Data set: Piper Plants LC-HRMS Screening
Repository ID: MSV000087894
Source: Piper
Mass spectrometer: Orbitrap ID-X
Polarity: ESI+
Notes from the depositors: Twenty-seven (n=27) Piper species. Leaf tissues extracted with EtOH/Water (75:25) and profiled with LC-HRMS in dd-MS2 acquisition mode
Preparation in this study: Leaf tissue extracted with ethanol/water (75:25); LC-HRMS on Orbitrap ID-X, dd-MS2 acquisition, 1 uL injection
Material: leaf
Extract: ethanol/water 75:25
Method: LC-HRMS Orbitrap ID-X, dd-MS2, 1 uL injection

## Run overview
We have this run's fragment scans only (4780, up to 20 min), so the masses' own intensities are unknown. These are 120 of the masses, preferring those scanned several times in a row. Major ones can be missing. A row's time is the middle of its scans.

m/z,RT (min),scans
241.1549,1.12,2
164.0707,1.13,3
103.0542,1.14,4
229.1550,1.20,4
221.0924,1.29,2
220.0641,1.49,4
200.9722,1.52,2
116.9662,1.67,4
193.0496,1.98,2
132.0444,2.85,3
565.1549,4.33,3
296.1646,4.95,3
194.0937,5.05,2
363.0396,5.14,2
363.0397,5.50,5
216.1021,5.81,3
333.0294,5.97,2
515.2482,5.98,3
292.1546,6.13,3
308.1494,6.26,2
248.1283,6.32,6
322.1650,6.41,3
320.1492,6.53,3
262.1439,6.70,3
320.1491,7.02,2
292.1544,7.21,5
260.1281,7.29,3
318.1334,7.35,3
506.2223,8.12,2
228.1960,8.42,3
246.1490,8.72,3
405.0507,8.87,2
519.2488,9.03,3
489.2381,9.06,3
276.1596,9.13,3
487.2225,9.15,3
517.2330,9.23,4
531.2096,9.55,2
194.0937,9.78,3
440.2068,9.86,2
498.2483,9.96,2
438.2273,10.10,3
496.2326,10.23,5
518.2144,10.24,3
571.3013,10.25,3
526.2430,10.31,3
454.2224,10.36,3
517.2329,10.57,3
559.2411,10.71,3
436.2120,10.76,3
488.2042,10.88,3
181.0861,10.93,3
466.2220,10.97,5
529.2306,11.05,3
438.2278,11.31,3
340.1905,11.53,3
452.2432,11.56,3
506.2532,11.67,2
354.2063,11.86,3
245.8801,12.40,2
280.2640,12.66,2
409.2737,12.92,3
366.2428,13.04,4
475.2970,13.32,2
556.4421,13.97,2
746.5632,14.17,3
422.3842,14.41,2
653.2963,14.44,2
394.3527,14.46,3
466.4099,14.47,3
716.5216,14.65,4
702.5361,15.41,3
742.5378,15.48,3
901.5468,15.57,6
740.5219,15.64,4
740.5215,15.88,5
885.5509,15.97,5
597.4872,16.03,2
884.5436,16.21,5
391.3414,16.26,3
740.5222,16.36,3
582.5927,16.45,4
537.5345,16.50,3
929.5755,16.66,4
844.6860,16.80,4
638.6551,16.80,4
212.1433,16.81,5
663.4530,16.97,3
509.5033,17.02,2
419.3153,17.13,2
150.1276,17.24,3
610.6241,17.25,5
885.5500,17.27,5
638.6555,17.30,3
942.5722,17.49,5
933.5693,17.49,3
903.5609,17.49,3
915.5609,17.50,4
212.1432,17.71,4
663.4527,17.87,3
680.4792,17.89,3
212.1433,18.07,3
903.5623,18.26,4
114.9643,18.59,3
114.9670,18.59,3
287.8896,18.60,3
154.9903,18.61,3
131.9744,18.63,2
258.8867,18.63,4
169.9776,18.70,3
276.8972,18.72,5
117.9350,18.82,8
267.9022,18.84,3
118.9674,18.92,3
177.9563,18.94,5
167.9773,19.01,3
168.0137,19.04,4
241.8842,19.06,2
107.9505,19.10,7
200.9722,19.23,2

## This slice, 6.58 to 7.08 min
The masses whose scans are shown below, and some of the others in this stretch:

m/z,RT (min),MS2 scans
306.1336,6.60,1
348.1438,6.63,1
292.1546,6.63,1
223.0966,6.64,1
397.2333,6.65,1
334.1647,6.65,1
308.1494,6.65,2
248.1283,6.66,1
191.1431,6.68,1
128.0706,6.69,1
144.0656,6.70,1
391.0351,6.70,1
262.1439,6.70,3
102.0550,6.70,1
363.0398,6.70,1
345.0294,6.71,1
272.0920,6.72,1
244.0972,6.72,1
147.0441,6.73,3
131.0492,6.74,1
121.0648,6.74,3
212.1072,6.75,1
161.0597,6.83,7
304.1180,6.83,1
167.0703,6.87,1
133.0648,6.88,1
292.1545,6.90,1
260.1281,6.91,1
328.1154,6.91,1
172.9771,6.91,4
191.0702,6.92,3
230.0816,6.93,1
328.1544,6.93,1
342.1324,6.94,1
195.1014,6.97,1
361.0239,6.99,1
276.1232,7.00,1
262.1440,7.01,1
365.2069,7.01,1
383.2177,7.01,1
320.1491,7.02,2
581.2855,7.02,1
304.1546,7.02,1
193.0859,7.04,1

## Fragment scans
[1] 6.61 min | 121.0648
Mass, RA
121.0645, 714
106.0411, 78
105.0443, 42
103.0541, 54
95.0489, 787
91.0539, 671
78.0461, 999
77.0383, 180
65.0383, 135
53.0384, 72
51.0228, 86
Composition C8H9O+; not identified further. Confidence 1.00.
Assigned peaks: m/z 51.0228 C4H3+ (C4H6O lost) | m/z 53.0384 C4H5+ (C4H4O lost) | m/z 65.0383 C5H5+ (C3H4O lost) | m/z 77.0383 C6H5+ (C2H4O lost) | m/z 78.0461 C6H6+• | m/z 91.0539 C7H7+ (CH2O lost) | m/z 95.0489 C6H7O+ (C2H2 lost) | m/z 103.0541 C8H7+ (H2O lost) | m/z 121.0645 C8H9O+ precursor

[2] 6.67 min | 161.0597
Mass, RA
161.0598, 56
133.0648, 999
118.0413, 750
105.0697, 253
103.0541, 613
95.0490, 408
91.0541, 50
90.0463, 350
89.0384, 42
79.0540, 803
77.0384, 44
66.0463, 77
Composition C10H9O2+; not identified further. Confidence 0.99.
Assigned peaks: m/z 77.0384 C6H5+ (C4H4O2 lost) | m/z 79.0540 C6H7+ (C4H2O2 lost) | m/z 89.0384 C7H5+ (C3H4O2 lost) | m/z 90.0463 C7H6+• | m/z 91.0541 C7H7+ (C3H2O2 lost) | m/z 95.0490 C6H7O+ (C4H2O lost) | m/z 103.0541 C8H7+ (C2H2O2 lost) | m/z 105.0697 C8H9+ (C2O2 lost) | m/z 118.0413 C8H6O+• | m/z 133.0648 C9H9O+ (CO lost) | m/z 161.0598 C10H9O2+ precursor

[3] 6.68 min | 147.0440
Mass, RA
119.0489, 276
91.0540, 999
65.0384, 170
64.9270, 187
Composition C9H7O2+; not identified further. Confidence 1.00.
Assigned peaks: m/z 65.0384 C5H5+ (C4H2O2 lost) | m/z 91.0540 C7H7+ (C2O2 lost) | m/z 119.0489 C8H7O+ (CO lost)

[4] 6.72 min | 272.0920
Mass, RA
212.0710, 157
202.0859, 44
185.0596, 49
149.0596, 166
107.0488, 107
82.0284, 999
Composition C15H14NO4+; not identified further. Confidence 0.96.
Assigned peaks: m/z 82.0284 C4H4NO+ (C11H10O3 lost) | m/z 107.0488 C7H7O+ (C8H7NO3 lost) | m/z 149.0596 C9H9O2+ (C6H5NO2 lost) | m/z 185.0596 C12H9O2+ (C3H5NO2 lost) | m/z 202.0859 C12H12NO2+ (C3H2O2 lost) | m/z 212.0710 C13H10NO2+ (C2H4O2 lost)

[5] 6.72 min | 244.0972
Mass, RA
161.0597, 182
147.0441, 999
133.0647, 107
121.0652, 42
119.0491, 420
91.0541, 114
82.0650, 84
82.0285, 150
Tentative composition C14H14NO3+. Confidence 0.71.
Structure candidates for C14H13NO3 [M+H]+, most likely first: O=C1C=CCCN1C(=O)C=Cc1ccc(O)cc1 (11%) | other (89%)
Assigned peaks: m/z 82.0285 C4H4NO+ (C10H10O2 lost) | m/z 82.0650 C5H8N+ (C9H6O3 lost) | m/z 91.0541 C7H7+ (C7H7NO3 lost) | m/z 119.0491 C8H7O+ (C6H7NO2 lost) | m/z 121.0652 C8H9O+ (C6H5NO2 lost) | m/z 133.0647 C9H9O+ (C5H5NO2 lost) | m/z 147.0441 C9H7O2+ (C5H7NO lost) | m/z 161.0597 C10H9O2+ (C4H5NO lost)

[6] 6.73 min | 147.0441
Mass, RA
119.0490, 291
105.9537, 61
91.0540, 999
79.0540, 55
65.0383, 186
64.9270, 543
Composition C9H7O2+; not identified further. Confidence 1.00.
Assigned peaks: m/z 65.0383 C5H5+ (C4H2O2 lost) | m/z 91.0540 C7H7+ (C2O2 lost) | m/z 119.0490 C8H7O+ (CO lost)

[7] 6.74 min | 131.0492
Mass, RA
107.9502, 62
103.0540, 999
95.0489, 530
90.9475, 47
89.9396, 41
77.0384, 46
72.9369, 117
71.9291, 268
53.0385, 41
Composition C9H7O+; not identified further. Confidence 1.00.
Assigned peaks: m/z 77.0384 C6H5+ (C3H2O lost) | m/z 103.0540 C8H7+ (CO lost)

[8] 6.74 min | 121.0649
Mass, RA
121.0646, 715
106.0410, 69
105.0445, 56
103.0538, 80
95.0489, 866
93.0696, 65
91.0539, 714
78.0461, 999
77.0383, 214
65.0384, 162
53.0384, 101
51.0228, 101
Composition C8H9O+; not identified further. Confidence 1.00.
Assigned peaks: m/z 51.0228 C4H3+ (C4H6O lost) | m/z 53.0384 C4H5+ (C4H4O lost) | m/z 65.0384 C5H5+ (C3H4O lost) | m/z 77.0383 C6H5+ (C2H4O lost) | m/z 78.0461 C6H6+• | m/z 91.0539 C7H7+ (CH2O lost) | m/z 93.0696 C7H9+ (CO lost) | m/z 95.0489 C6H7O+ (C2H2 lost) | m/z 103.0538 C8H7+ (H2O lost) | m/z 121.0646 C8H9O+ precursor

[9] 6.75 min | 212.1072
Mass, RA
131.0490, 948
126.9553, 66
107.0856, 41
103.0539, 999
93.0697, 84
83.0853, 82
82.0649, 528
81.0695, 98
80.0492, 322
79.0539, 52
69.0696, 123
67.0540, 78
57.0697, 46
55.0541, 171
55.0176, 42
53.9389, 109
Composition C14H14NO+; not identified further. Confidence 0.99.
Assigned peaks: m/z 55.0176 C3H3O+ (C11H11N lost) | m/z 55.0541 C4H7+ (C10H7NO lost) | m/z 57.0697 C4H9+ (C10H5NO lost) | m/z 67.0540 C5H7+ (C9H7NO lost) | m/z 69.0696 C5H9+ (C9H5NO lost) | m/z 79.0539 C6H7+ (C8H7NO lost) | m/z 80.0492 C5H6N+ (C9H8O lost) | m/z 81.0695 C6H9+ (C8H5NO lost) | m/z 82.0649 C5H8N+ (C9H6O lost) | m/z 93.0697 C7H9+ (C7H5NO lost) | m/z 103.0539 C8H7+ (C6H7NO lost) | m/z 107.0856 C8H11+ (C6H3NO lost) | m/z 131.0490 C9H7O+ (C5H7N lost)

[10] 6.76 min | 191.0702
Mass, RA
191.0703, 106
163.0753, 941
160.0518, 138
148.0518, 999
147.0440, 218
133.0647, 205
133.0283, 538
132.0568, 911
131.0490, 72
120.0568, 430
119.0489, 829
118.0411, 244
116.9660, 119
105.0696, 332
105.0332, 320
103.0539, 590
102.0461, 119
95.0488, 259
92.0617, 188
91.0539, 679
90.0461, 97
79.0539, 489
Composition C11H11O3+; not identified further. Confidence 1.00. Likely class: Cinnamic acids and derivatives.
Assigned peaks: m/z 79.0539 C6H7+ (C5H4O3 lost) | m/z 91.0539 C7H7+ (C4H4O3 lost) | m/z 92.0617 C7H8+• | m/z 95.0488 C6H7O+ (C5H4O2 lost) | m/z 102.0461 C8H6+• | m/z 103.0539 C8H7+ (C3H4O3 lost) | m/z 105.0332 C7H5O+ (C4H6O2 lost) | m/z 105.0696 C8H9+ (C3H2O3 lost) | m/z 118.0411 C8H6O+• | m/z 119.0489 C8H7O+ (C3H4O2 lost) | m/z 120.0568 C8H8O+• | m/z 131.0490 C9H7O+ (C2H4O2 lost) | m/z 132.0568 C9H8O+• | m/z 133.0283 C8H5O2+ (C3H6O lost) | m/z 133.0647 C9H9O+ (C2H2O2 lost) | m/z 147.0440 C9H7O2+ (C2H4O lost) | m/z 148.0518 C9H8O2+• | m/z 160.0518 C10H8O2+• | m/z 163.0753 C10H11O2+ (CO lost) | m/z 191.0703 C11H11O3+ precursor

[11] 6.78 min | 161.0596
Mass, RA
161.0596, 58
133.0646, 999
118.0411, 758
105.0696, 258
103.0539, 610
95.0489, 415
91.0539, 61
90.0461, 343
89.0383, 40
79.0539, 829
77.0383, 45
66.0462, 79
Composition C10H9O2+; not identified further. Confidence 0.99.
Assigned peaks: m/z 77.0383 C6H5+ (C4H4O2 lost) | m/z 79.0539 C6H7+ (C4H2O2 lost) | m/z 89.0383 C7H5+ (C3H4O2 lost) | m/z 90.0461 C7H6+• | m/z 91.0539 C7H7+ (C3H2O2 lost) | m/z 95.0489 C6H7O+ (C4H2O lost) | m/z 103.0539 C8H7+ (C2H2O2 lost) | m/z 105.0696 C8H9+ (C2O2 lost) | m/z 118.0411 C8H6O+• | m/z 133.0646 C9H9O+ (CO lost) | m/z 161.0596 C10H9O2+ precursor

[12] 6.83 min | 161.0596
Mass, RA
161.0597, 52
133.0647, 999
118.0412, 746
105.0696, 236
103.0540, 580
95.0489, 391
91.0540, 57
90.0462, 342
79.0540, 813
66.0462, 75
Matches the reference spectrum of 4-Methoxycinnamic acid. Formula C10H10O3, ion [M+H-H2O]+, structure COc1ccc(C=CC(=O)O)cc1. Compound class: Phenylpropanoids and polyketides / Cinnamic acids and derivatives.
Assigned peaks: m/z 79.0540 C6H7+ (C4H2O2 lost) | m/z 90.0462 C7H6+• | m/z 91.0540 C7H7+ benzyl/tropylium | m/z 95.0489 C6H7O+ (C4H2O lost) | m/z 103.0540 C8H7+ (C2H2O2 lost) | m/z 105.0696 C8H9+ (C2O2 lost) | m/z 118.0412 C8H6O+• | m/z 133.0647 C9H9O+ (CO lost) | m/z 161.0597 C10H9O2+ precursor

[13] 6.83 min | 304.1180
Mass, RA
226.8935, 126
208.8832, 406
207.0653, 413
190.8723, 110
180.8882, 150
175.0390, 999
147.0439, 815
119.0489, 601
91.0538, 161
Composition C16H18NO5+; not identified further. Confidence 1.00. Likely class: Cinnamic acids and derivatives.
Assigned peaks: m/z 91.0538 C7H7+ | m/z 119.0489 C8H7O+ (C8H11NO4 lost) | m/z 147.0439 C9H7O2+ (C7H11NO3 lost) | m/z 175.0390 C10H7O3+ (C6H11NO2 lost) | m/z 207.0653 C11H11O4+ (C5H7NO lost)

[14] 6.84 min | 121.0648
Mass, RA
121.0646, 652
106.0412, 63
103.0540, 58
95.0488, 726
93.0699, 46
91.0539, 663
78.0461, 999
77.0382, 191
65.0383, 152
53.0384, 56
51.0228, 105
Composition C8H9O+; not identified further. May be an in-source fragment. Confidence 1.00.
Assigned peaks: m/z 51.0228 C4H3+ (C4H6O lost) | m/z 53.0384 C4H5+ (C4H4O lost) | m/z 65.0383 C5H5+ (C3H4O lost) | m/z 77.0382 C6H5+ (C2H4O lost) | m/z 78.0461 C6H6+• | m/z 91.0539 C7H7+ (CH2O lost) | m/z 93.0699 C7H9+ (CO lost) | m/z 95.0488 C6H7O+ (C2H2 lost) | m/z 103.0540 C8H7+ (H2O lost) | m/z 121.0646 C8H9O+ precursor

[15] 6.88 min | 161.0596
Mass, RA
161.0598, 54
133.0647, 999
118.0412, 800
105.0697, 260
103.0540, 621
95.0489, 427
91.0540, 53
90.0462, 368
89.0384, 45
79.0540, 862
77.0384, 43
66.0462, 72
Composition C10H9O2+; not identified further. Confidence 0.99.
Assigned peaks: m/z 77.0384 C6H5+ (C4H4O2 lost) | m/z 79.0540 C6H7+ (C4H2O2 lost) | m/z 89.0384 C7H5+ (C3H4O2 lost) | m/z 90.0462 C7H6+• | m/z 91.0540 C7H7+ (C3H2O2 lost) | m/z 95.0489 C6H7O+ (C4H2O lost) | m/z 103.0540 C8H7+ (C2H2O2 lost) | m/z 105.0697 C8H9+ (C2O2 lost) | m/z 118.0412 C8H6O+• | m/z 133.0647 C9H9O+ (CO lost) | m/z 161.0598 C10H9O2+ precursor

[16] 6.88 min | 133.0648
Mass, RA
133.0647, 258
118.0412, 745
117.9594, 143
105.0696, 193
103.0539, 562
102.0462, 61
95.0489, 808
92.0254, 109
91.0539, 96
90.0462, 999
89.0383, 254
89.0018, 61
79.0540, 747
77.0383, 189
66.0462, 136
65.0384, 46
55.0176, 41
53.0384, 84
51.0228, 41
Composition C9H9O+; not identified further. Confidence 1.00. Likely class: Phenol ethers. May be an in-source fragment.
Assigned peaks: m/z 51.0228 C4H3+ (C5H6O lost) | m/z 53.0384 C4H5+ (C5H4O lost) | m/z 55.0176 C3H3O+ (C6H6 lost) | m/z 65.0384 C5H5+ (C4H4O lost) | m/z 77.0383 C6H5+ (C3H4O lost) | m/z 79.0540 C6H7+ (C3H2O lost) | m/z 89.0383 C7H5+ (C2H4O lost) | m/z 90.0462 C7H6+• | m/z 91.0539 C7H7+ (C2H2O lost) | m/z 92.0254 C6H4O+• | m/z 95.0489 C6H7O+ (C3H2 lost) | m/z 103.0539 C8H7+ (CH2O lost) | m/z 105.0696 C8H9+ (CO lost) | m/z 118.0412 C8H6O+• | m/z 133.0647 C9H9O+ precursor

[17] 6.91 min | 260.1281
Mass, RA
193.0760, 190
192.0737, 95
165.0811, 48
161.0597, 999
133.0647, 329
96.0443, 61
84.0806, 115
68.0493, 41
Composition C15H18NO3+; not identified further. Confidence 1.00.
Assigned peaks: m/z 68.0493 C4H6N+ (C11H12O3 lost) | m/z 84.0806 C5H10N+ (C10H8O3 lost) | m/z 96.0443 C5H6NO+ (C10H12O2 lost) | m/z 133.0647 C9H9O+ (C6H9NO2 lost) | m/z 161.0597 C10H9O2+ (C5H9NO lost)

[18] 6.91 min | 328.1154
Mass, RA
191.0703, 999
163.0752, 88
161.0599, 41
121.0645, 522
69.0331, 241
Composition C16H19NNaO5+; not identified further. Another ion of the same compound would help confirm this. Confidence 0.93.
Assigned peaks: m/z 69.0331 C4H5O+ | m/z 121.0645 C8H9O+ | m/z 161.0599 C10H9O2+ (C6H10NNaO3 lost) | m/z 163.0752 C10H11O2+ (C6H8NNaO3 lost) | m/z 191.0703 C11H11O3+ (C5H8NNaO2 lost)

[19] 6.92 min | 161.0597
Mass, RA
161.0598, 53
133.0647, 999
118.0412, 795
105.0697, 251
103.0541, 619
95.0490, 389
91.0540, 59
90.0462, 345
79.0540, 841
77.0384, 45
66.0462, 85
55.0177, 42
Composition C10H9O2+; not identified further. Confidence 0.99.
Assigned peaks: m/z 55.0177 C3H3O+ (C7H6O lost) | m/z 77.0384 C6H5+ (C4H4O2 lost) | m/z 79.0540 C6H7+ (C4H2O2 lost) | m/z 90.0462 C7H6+• | m/z 91.0540 C7H7+ (C3H2O2 lost) | m/z 95.0490 C6H7O+ (C4H2O lost) | m/z 103.0541 C8H7+ (C2H2O2 lost) | m/z 105.0697 C8H9+ (C2O2 lost) | m/z 118.0412 C8H6O+• | m/z 133.0647 C9H9O+ (CO lost) | m/z 161.0598 C10H9O2+ precursor

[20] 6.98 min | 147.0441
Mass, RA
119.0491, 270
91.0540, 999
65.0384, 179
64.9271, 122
Composition C9H7O2+; not identified further. May be an in-source fragment. Confidence 1.00.
Assigned peaks: m/z 65.0384 C5H5+ (C4H2O2 lost) | m/z 91.0540 C7H7+ (C2O2 lost) | m/z 119.0491 C8H7O+ (CO lost)

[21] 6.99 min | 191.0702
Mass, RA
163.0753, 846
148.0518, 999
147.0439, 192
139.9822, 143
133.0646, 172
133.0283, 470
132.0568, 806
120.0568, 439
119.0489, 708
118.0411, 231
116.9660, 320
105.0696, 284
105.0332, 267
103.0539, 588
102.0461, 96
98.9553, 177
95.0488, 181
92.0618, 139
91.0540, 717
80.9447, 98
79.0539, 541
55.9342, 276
Composition C11H11O3+; not identified further. Confidence 1.00. Likely class: Cinnamic acids and derivatives. May be an in-source fragment.
Assigned peaks: m/z 79.0539 C6H7+ (C5H4O3 lost) | m/z 91.0540 C7H7+ (C4H4O3 lost) | m/z 92.0618 C7H8+• | m/z 95.0488 C6H7O+ (C5H4O2 lost) | m/z 103.0539 C8H7+ (C3H4O3 lost) | m/z 105.0332 C7H5O+ (C4H6O2 lost) | m/z 105.0696 C8H9+ (C3H2O3 lost) | m/z 118.0411 C8H6O+• | m/z 119.0489 C8H7O+ (C3H4O2 lost) | m/z 120.0568 C8H8O+• | m/z 132.0568 C9H8O+• | m/z 133.0283 C8H5O2+ (C3H6O lost) | m/z 133.0646 C9H9O+ (C2H2O2 lost) | m/z 147.0439 C9H7O2+ (C2H4O lost) | m/z 148.0518 C9H8O2+• | m/z 163.0753 C10H11O2+ (CO lost)

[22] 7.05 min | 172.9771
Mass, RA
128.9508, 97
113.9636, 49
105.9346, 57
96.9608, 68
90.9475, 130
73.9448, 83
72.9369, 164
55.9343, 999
Reads as inorganic or metal-containing ion. Confidence 0.80.

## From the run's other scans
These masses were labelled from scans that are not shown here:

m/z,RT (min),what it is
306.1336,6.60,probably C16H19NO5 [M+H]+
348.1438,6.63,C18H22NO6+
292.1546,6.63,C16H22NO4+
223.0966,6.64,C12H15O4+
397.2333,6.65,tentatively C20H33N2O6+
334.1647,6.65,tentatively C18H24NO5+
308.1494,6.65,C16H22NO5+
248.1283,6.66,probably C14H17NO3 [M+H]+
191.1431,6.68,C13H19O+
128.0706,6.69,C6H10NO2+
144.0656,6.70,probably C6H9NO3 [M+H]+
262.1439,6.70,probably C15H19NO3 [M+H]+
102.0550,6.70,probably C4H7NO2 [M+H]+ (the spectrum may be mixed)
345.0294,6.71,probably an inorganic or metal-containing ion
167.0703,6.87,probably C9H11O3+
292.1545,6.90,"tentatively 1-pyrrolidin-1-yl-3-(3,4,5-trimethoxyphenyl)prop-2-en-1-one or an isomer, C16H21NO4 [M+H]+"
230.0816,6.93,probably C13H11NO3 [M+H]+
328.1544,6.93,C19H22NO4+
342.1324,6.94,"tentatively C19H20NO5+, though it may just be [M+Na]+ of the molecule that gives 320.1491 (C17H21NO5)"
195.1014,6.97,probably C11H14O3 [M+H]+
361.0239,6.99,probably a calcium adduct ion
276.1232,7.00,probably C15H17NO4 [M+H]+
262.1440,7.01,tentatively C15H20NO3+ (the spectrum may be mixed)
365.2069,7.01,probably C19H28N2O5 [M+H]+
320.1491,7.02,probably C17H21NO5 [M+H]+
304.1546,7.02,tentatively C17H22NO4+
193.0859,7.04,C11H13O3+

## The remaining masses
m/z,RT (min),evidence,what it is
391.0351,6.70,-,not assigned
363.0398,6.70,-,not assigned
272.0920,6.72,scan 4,C15H14NO4+
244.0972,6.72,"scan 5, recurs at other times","tentatively C14H14NO3+ (perhaps background, or a peak's tail)"
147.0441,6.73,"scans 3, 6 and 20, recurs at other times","C9H7O2+ (perhaps background, or a peak's tail)"
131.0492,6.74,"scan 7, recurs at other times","C9H7O+ (perhaps background, or a peak's tail)"
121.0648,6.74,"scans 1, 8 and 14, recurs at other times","C8H9O+ (perhaps background, or a peak's tail)"
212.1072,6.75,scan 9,C14H14NO+
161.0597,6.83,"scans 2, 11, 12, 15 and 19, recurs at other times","putatively 4-Methoxycinnamic acid, C10H10O3 [M+H-H2O]+ (perhaps background, or a peak's tail)"
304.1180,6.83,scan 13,C16H18NO5+
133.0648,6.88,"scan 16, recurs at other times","C9H9O+ (perhaps background, or a peak's tail)"
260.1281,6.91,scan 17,C15H18NO3+
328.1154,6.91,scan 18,probably C16H19NNaO5+
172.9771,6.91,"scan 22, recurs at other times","probably an inorganic or metal-containing ion (perhaps background, or a peak's tail)"
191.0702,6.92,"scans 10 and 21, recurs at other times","C11H11O3+ (perhaps background, or a peak's tail)"
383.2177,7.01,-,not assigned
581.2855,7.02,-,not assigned